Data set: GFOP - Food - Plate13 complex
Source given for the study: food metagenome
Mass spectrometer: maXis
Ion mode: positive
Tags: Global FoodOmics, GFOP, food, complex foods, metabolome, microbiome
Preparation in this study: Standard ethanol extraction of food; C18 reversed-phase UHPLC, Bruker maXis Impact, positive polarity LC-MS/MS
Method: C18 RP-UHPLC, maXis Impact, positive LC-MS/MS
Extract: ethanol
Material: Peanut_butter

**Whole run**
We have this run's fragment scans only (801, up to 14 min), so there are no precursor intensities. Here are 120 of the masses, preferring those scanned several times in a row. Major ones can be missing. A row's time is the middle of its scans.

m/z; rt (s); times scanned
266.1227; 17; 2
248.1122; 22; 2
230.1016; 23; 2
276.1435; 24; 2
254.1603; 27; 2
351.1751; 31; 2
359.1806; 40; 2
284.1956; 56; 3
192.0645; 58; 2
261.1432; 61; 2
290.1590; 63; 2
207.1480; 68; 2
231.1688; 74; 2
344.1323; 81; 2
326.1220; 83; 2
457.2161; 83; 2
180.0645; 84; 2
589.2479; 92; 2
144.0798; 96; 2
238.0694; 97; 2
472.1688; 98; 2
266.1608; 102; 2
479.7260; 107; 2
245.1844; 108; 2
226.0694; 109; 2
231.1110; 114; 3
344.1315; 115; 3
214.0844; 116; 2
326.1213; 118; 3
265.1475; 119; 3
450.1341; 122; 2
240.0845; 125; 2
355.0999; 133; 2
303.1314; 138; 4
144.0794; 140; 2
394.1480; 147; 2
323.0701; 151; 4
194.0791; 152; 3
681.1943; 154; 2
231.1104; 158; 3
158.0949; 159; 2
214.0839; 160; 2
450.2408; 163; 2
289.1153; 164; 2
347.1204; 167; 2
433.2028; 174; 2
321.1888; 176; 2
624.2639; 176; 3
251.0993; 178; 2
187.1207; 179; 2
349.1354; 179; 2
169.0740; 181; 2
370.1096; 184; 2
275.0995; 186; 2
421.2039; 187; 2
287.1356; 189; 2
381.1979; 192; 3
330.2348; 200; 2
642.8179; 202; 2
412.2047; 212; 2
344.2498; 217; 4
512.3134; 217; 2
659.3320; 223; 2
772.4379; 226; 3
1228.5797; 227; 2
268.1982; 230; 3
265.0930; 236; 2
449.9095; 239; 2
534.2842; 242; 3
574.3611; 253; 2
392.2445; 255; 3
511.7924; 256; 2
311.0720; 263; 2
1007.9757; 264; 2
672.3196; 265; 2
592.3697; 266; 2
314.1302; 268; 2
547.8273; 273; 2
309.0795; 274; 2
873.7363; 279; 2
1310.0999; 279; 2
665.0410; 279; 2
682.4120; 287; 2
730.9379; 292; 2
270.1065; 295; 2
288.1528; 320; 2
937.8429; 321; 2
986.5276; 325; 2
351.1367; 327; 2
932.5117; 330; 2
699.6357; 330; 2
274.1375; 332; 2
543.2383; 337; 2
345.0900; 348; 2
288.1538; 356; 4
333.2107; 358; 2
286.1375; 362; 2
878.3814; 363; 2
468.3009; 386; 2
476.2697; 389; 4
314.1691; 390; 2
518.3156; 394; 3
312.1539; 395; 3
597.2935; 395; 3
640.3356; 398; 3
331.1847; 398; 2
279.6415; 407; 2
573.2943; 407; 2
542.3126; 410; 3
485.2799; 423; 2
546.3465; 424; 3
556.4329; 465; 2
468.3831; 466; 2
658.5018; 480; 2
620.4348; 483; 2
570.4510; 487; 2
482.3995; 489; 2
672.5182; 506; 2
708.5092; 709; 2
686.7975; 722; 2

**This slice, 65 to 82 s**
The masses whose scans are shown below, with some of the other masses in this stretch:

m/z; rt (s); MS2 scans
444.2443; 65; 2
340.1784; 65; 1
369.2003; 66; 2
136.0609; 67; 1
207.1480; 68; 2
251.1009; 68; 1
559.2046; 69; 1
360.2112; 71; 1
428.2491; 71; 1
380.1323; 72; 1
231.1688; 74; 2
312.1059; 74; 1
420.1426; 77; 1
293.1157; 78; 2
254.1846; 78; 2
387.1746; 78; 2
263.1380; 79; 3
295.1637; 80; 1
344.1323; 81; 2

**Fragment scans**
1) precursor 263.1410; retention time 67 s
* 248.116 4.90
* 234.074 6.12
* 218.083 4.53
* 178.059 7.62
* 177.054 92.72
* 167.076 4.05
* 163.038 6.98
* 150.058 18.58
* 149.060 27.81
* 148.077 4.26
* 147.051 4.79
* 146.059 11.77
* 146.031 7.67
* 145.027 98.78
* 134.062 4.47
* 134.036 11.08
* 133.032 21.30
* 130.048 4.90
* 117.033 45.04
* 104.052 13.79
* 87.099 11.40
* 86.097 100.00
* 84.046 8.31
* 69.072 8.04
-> Small ions: 86.097 C5H12N+, 84.046 C4H6NO+. Often a marker: 86.097 (leucine or isoleucine immonium); isomers are possible.

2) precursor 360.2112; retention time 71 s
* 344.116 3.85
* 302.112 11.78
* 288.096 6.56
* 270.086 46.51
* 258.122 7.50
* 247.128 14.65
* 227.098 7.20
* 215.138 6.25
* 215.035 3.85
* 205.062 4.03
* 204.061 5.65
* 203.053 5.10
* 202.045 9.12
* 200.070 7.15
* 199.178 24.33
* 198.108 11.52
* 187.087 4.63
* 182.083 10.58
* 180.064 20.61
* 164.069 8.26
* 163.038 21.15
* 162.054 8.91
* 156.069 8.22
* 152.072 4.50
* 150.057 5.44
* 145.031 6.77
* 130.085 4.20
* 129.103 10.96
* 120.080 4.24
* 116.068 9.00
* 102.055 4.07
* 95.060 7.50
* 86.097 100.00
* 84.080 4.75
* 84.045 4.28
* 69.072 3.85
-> Ion formula probably C16H30N3O6+. The call may need more than this one scan. Estimated probability 0.52.
Peak formulas, by exact mass:
  84.045 = C4H6NO+
  84.080 = C5H10N+
  86.097 = C5H12N+
  95.060 = C5H7N2+
  102.055 = C4H8NO2+
  120.080 = C8H10N+
  129.103 = C6H13N2O+
  130.085 = C6H12NO2+
  162.054 = C9H8NO2+
  163.038 = C9H7O3+
  164.069 = C9H10NO2+
  180.064 = C9H10NO3+
  187.087 = C11H11N2O+
  198.108 = C5H16N3O5+
  199.178 = C11H23N2O+
  202.045 = C6H8N3O5+
  204.061 = C6H10N3O5+
  215.138 = C10H19N2O3+
  247.128 = C10H19N2O5+
  258.122 = C14H16N3O2+

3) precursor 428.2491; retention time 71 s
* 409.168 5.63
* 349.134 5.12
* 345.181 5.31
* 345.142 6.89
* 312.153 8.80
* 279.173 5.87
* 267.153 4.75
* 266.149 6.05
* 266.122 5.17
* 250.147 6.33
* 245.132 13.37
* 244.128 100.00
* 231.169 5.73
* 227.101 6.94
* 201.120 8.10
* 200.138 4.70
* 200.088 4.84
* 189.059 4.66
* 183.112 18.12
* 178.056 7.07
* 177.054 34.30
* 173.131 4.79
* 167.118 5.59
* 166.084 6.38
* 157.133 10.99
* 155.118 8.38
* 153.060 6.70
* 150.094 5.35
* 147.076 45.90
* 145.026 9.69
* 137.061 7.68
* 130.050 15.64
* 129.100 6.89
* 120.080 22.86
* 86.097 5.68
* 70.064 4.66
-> Ion C19H34N5O6+, likely [M+H]+ of C19H33N5O6; structure open. This scan alone may not settle the call. Estimated probability 0.81.
Peak formulas, by exact mass:
  70.064 = C4H8N+
  86.097 = C5H12N+
  120.080 = C8H10N+
  130.050 = C5H8NO3+
  147.076 = C5H11N2O3+
  155.118 = C8H15N2O+
  157.133 = C8H17N2O+
  166.084 = C9H12NO2+
  167.118 = C9H15N2O+
  173.131 = C13H17+
  177.054 = C10H9O3+
  183.112 = C9H15N2O2+
  189.059 = C5H9N4O4+
  200.088 = C4H14N3O6+
  200.138 = C9H18N3O2+
  227.101 = C10H15N2O4+
  231.169 = C11H23N2O3+
  244.128 = C10H18N3O4+
  250.147 = C8H20N5O4+
  266.122 = C11H16N5O3+
  266.149 = C13H20N3O3+
  267.153 = C10H23N2O6+
  312.153 = C14H22N3O5+
Chance of each structure for C19H33N5O6 [M+H]+:
  CCC(C)C(NC(=O)C(C)N)C(=O)N1CCCC1C(=O)NC(CCC(N)=O)C(=O)O (in silico) 0.08
  CC(C)CC(NC(=O)C(C)N)C(=O)N1CCCC1C(=O)NC(CCC(N)=O)C(=O)O (in silico) 0.06
  none of these 0.86

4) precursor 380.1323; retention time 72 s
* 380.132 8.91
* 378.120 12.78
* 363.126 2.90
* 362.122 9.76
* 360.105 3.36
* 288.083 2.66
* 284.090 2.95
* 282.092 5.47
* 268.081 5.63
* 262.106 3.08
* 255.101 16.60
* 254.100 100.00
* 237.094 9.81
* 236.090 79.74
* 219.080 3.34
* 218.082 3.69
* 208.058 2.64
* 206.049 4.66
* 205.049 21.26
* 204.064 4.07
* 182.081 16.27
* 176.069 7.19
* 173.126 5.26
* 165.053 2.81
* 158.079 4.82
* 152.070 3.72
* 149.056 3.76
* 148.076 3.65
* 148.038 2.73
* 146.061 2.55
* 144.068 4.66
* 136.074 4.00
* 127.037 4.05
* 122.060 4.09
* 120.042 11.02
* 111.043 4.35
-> Ion formula probably C18H22NO8+. Estimated probability 0.74.
Peak formulas, by exact mass:
  111.043 = C6H7O2+
  120.042 = C7H6NO+
  122.060 = C7H8NO+
  127.037 = C6H7O3+
  136.074 = C8H10NO+
  158.079 = C7H12NO3+
  176.069 = C10H10NO2+
  182.081 = C9H12NO3+
  204.064 = C11H10NO3+
  205.049 = C11H9O4+
  236.090 = C12H14NO4+
  254.100 = C12H16NO5+
  268.081 = C12H14NO6+
  362.122 = C18H20NO7+ (H2O lost)
  380.132 = C18H22NO8+ precursor

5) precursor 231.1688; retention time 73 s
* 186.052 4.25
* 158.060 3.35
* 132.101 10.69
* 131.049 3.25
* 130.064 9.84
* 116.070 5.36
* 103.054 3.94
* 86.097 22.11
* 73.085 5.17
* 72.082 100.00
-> Ion C11H23N2O3+, likely [M+H]+ of C11H22N2O3; structure open. Estimated probability 0.95.
Peak formulas, by exact mass:
  72.082 = C4H10N+
  86.097 = C5H12N+
  116.070 = C5H10NO2+
  132.101 = C6H14NO2+ (C5H9NO lost)

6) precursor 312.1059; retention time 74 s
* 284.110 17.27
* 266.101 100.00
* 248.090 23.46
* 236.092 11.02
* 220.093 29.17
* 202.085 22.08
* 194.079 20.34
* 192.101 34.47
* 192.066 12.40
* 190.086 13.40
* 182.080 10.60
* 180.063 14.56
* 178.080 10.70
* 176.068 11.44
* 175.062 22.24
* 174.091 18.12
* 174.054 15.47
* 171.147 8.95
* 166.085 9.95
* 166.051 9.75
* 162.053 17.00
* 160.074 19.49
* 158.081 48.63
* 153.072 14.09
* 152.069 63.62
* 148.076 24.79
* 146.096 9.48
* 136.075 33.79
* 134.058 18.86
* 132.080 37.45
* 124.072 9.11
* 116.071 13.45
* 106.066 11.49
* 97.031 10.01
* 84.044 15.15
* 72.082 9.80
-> Ion C14H18NO7+, likely [M+H]+ of C14H17NO7; structure open. Estimated probability 0.80.
Peak formulas, by exact mass:
  84.044 = C4H6NO+
  106.066 = C7H8N+
  116.071 = C5H10NO2+
  132.080 = C9H10N+
  134.058 = C8H8NO+
  136.075 = C8H10NO+
  146.096 = C10H12N+
  148.076 = C9H10NO+
  152.069 = C8H10NO2+
  158.081 = C7H12NO3+
  160.074 = C10H10NO+
  162.053 = C9H8NO2+
  166.085 = C9H12NO2+
  174.054 = C10H8NO2+
  174.091 = C11H12NO+
  176.068 = C10H10NO2+
  180.063 = C9H10NO3+
  182.080 = C9H12NO3+
  190.086 = C11H12NO2+
  192.066 = C10H10NO3+
  192.101 = C11H14NO2+
  194.079 = C10H12NO3+
  202.085 = C12H12NO2+
  236.092 = C12H14NO4+ (C2H4O3 lost)
  248.090 = C13H14NO4+ (CH2O2 + H2O lost)
  266.101 = C13H16NO5+ (CH2O2 lost)
  284.110 = C13H18NO6+ (CO lost)

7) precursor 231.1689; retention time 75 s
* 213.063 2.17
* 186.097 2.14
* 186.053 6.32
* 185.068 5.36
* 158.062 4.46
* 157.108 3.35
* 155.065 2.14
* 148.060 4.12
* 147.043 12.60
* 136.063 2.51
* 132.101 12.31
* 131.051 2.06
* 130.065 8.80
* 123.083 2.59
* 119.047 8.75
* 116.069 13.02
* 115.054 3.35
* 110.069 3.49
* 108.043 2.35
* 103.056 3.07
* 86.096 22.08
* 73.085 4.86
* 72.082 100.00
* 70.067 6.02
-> Ion C11H23N2O3+, likely [M+H]+ of C11H22N2O3; structure open. Estimated probability 0.93. Class: Carboxylic acids and derivatives.
Peak formulas, by exact mass:
  72.082 = C4H10N+
  86.096 = C5H12N+
  116.069 = C5H10NO2+
  119.047 = C8H7O+
  132.101 = C6H14NO2+ (C5H9NO lost)

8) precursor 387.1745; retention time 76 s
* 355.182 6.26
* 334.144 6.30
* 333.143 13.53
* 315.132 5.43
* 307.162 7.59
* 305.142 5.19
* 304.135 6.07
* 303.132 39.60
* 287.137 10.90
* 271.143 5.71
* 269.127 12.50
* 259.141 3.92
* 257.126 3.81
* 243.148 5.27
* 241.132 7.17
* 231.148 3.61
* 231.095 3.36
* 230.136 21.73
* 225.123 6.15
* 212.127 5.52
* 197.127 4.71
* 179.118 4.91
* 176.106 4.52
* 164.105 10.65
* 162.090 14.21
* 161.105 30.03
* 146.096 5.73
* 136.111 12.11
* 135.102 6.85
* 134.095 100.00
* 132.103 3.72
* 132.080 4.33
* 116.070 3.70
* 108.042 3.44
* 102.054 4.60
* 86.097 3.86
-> Ranked ion formulas (unconfirmed): C17H27N2O8+ 0.14. Precursor loses 3 H2O to 333.143. Small ions: 146.096 C10H12N+.

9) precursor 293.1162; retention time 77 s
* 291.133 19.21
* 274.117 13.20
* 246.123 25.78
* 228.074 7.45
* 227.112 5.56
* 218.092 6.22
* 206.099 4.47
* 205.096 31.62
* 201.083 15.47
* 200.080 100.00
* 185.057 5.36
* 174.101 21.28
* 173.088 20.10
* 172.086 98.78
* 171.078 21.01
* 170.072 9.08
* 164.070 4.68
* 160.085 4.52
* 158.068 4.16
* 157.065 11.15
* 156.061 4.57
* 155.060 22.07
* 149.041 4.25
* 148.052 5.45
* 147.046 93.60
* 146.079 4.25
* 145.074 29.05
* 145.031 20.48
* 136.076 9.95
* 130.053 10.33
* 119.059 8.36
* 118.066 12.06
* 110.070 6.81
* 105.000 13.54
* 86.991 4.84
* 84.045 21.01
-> Reads as calcium adduct ion (CaC13H21N2O3+). Estimated probability 0.52.

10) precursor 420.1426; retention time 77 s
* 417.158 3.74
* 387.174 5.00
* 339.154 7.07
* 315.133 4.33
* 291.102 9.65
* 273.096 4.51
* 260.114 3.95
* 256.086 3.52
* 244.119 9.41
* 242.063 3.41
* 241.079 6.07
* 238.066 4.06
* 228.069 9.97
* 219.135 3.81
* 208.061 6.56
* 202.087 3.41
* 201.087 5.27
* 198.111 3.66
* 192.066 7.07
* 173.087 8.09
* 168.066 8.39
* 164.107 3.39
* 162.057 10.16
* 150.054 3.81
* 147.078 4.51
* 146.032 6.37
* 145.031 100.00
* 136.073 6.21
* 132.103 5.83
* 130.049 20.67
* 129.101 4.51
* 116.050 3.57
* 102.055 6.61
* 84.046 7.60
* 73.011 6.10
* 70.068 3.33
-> Ion C16H26N3O8S+, likely [M+H]+ of C16H25N3O8S; structure open. Estimated probability 0.94.
Peak formulas, by exact mass:
  73.011 = C3H5S+
  84.046 = C4H6NO+
  102.055 = C4H8NO2+
  129.101 = C6H13N2O+
  130.049 = C5H8NO3+
  132.103 = C6H14NO2+
  136.073 = C8H10NO+
  145.031 = C6H9O2S+
  162.057 = C6H12NO2S+
  168.066 = C8H10NO3+
  201.087 = C8H13N2O4+
  339.154 = C16H23N2O6+ (H3NO2S lost)
Chance of each structure for C16H25N3O8S [M+H]+:
  C=CCSCC(NC(=O)CCC(NC(=O)CCC(N)C(=O)O)C(=O)O)C(=O)O (in silico) 0.22
  none of these 0.78

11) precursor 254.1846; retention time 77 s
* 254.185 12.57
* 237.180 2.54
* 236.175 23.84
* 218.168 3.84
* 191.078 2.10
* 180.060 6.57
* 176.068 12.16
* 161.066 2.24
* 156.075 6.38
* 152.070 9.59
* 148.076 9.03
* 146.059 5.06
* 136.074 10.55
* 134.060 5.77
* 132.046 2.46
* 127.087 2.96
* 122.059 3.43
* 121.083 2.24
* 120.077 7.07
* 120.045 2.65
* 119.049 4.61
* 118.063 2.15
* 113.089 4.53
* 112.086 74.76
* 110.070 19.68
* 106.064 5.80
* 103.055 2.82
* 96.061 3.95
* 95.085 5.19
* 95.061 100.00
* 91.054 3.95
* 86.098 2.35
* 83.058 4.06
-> Ion C13H24N3O2+, likely [M+H]+ of C13H23N3O2; structure open. Estimated probability 0.94.
Peak formulas, by exact mass:
  95.061 = C5H7N2+
  95.085 = C7H11+
  106.064 = C7H8N+
  110.070 = C5H8N3+
  112.086 = C5H10N3+
  119.049 = C8H7O+
  120.077 = C3H10N3O2+
  134.060 = C8H8NO+
  136.074 = C8H10NO+
  152.070 = C8H10NO2+
  156.075 = C6H10N3O2+ (C7H14 lost)
  236.175 = C13H22N3O+ (H2O lost)
  254.185 = C13H24N3O2+ precursor
Chance of each structure for C13H23N3O2 [M+H]+:
  CCCCCC(O)CC(=O)NCCc1cnc[nH]1 (in silico) 0.13
  none of these 0.87

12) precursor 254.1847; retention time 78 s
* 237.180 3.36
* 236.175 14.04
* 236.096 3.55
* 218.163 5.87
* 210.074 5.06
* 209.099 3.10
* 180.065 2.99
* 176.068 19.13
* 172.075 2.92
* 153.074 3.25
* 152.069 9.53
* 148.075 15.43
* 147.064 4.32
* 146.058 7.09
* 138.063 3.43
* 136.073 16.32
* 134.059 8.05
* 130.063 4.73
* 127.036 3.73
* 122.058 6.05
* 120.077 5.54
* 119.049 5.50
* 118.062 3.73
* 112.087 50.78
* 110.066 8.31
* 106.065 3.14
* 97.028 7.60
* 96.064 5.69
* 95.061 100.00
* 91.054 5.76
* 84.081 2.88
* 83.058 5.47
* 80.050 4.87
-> Ion C13H24N3O2+, likely [M+H]+ of C13H23N3O2; structure open. Estimated probability 0.90. Class: Fatty Acyls.
Peak formulas, by exact mass:
  80.050 = C5H6N+
  91.054 = C7H7+
  95.061 = C5H7N2+
  97.028 = C5H5O2+
  112.087 = C5H10N3+
  119.049 = C8H7O+
  120.077 = C3H10N3O2+
  122.058 = C7H8NO+
  130.063 = C9H8N+
  134.059 = C8H8NO+
  136.073 = C8H10NO+
  152.069 = C8H10NO2+
  218.163 = C13H20N3+ (2 H2O lost)
  236.175 = C13H22N3O+ (H2O lost)
Chance of each structure for C13H23N3O2 [M+H]+:
  CCCCCC(O)CC(=O)NCCc1cnc[nH]1 (in silico) 0.13
  none of these 0.87

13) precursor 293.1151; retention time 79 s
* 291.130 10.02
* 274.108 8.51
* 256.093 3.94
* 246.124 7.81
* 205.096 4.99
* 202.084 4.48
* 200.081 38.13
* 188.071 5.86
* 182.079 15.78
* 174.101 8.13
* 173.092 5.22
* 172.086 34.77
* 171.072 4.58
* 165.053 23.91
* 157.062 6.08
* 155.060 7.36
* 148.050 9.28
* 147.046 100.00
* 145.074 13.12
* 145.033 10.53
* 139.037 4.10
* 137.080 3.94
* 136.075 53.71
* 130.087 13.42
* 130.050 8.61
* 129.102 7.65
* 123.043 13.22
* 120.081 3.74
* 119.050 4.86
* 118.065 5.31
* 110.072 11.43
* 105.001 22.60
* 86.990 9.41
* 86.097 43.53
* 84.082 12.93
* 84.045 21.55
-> Reads as calcium adduct ion (CaC13H21N2O3+). Estimated probability 0.52.

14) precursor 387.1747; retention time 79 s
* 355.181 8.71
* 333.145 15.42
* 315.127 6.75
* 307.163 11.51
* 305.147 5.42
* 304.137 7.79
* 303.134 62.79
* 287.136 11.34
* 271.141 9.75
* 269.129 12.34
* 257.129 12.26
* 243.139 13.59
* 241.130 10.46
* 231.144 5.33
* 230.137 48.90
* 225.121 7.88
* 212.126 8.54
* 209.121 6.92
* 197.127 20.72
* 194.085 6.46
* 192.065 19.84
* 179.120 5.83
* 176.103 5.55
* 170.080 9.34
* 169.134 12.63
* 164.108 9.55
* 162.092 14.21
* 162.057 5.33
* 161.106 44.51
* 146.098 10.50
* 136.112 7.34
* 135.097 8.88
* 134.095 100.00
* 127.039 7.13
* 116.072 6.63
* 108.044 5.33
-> Ranked ion formulas (unconfirmed): C17H27N2O8+ 0.26. Precursor loses 3 H2O to 333.145. Small ions: 136.112 C9H14N+.

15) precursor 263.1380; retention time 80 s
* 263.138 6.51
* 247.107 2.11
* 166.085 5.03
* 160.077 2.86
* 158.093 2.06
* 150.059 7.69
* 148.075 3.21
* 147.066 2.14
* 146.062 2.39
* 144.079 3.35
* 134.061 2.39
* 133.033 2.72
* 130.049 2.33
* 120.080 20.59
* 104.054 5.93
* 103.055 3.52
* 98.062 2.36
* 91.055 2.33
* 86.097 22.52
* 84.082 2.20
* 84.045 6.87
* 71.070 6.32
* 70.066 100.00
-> [M+H]+ of C14H18N2O3; probably Prolylyphenylalanine, O=C(O)C(Cc1ccccc1)NC(=O)C1CCCN1 or a near isomer. Estimated probability 0.74. Class: Carboxylic acids and derivatives.
Peak formulas, by exact mass:
  70.066 = C4H8N+
  84.045 = C4H6NO+
  86.097 = C5H12N+
  120.080 = C8H10N+
  166.085 = C9H12NO2+ (C5H7NO lost)
  263.138 = C14H19N2O3+ precursor

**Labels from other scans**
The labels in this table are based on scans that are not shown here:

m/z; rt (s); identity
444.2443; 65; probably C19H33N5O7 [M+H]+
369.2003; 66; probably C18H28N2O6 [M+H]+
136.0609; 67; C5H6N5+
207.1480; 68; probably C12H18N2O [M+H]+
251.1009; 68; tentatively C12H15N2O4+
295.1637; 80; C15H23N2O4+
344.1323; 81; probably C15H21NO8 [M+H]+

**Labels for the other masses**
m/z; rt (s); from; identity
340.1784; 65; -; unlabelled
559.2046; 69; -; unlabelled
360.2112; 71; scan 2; tentatively C16H30N3O6+
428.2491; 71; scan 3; probably C19H33N5O6 [M+H]+
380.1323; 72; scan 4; tentatively C18H22NO8+
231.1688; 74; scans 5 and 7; probably C11H22N2O3 [M+H]+
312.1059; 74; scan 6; probably C14H17NO7 [M+H]+
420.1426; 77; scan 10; probably C16H25N3O8S [M+H]+
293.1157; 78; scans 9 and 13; probably a calcium adduct ion
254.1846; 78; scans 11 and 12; probably C13H23N3O2 [M+H]+
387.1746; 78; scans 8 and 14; unlabelled
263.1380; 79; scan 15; likely Prolylyphenylalanine or an isomer, C14H18N2O3 [M+H]+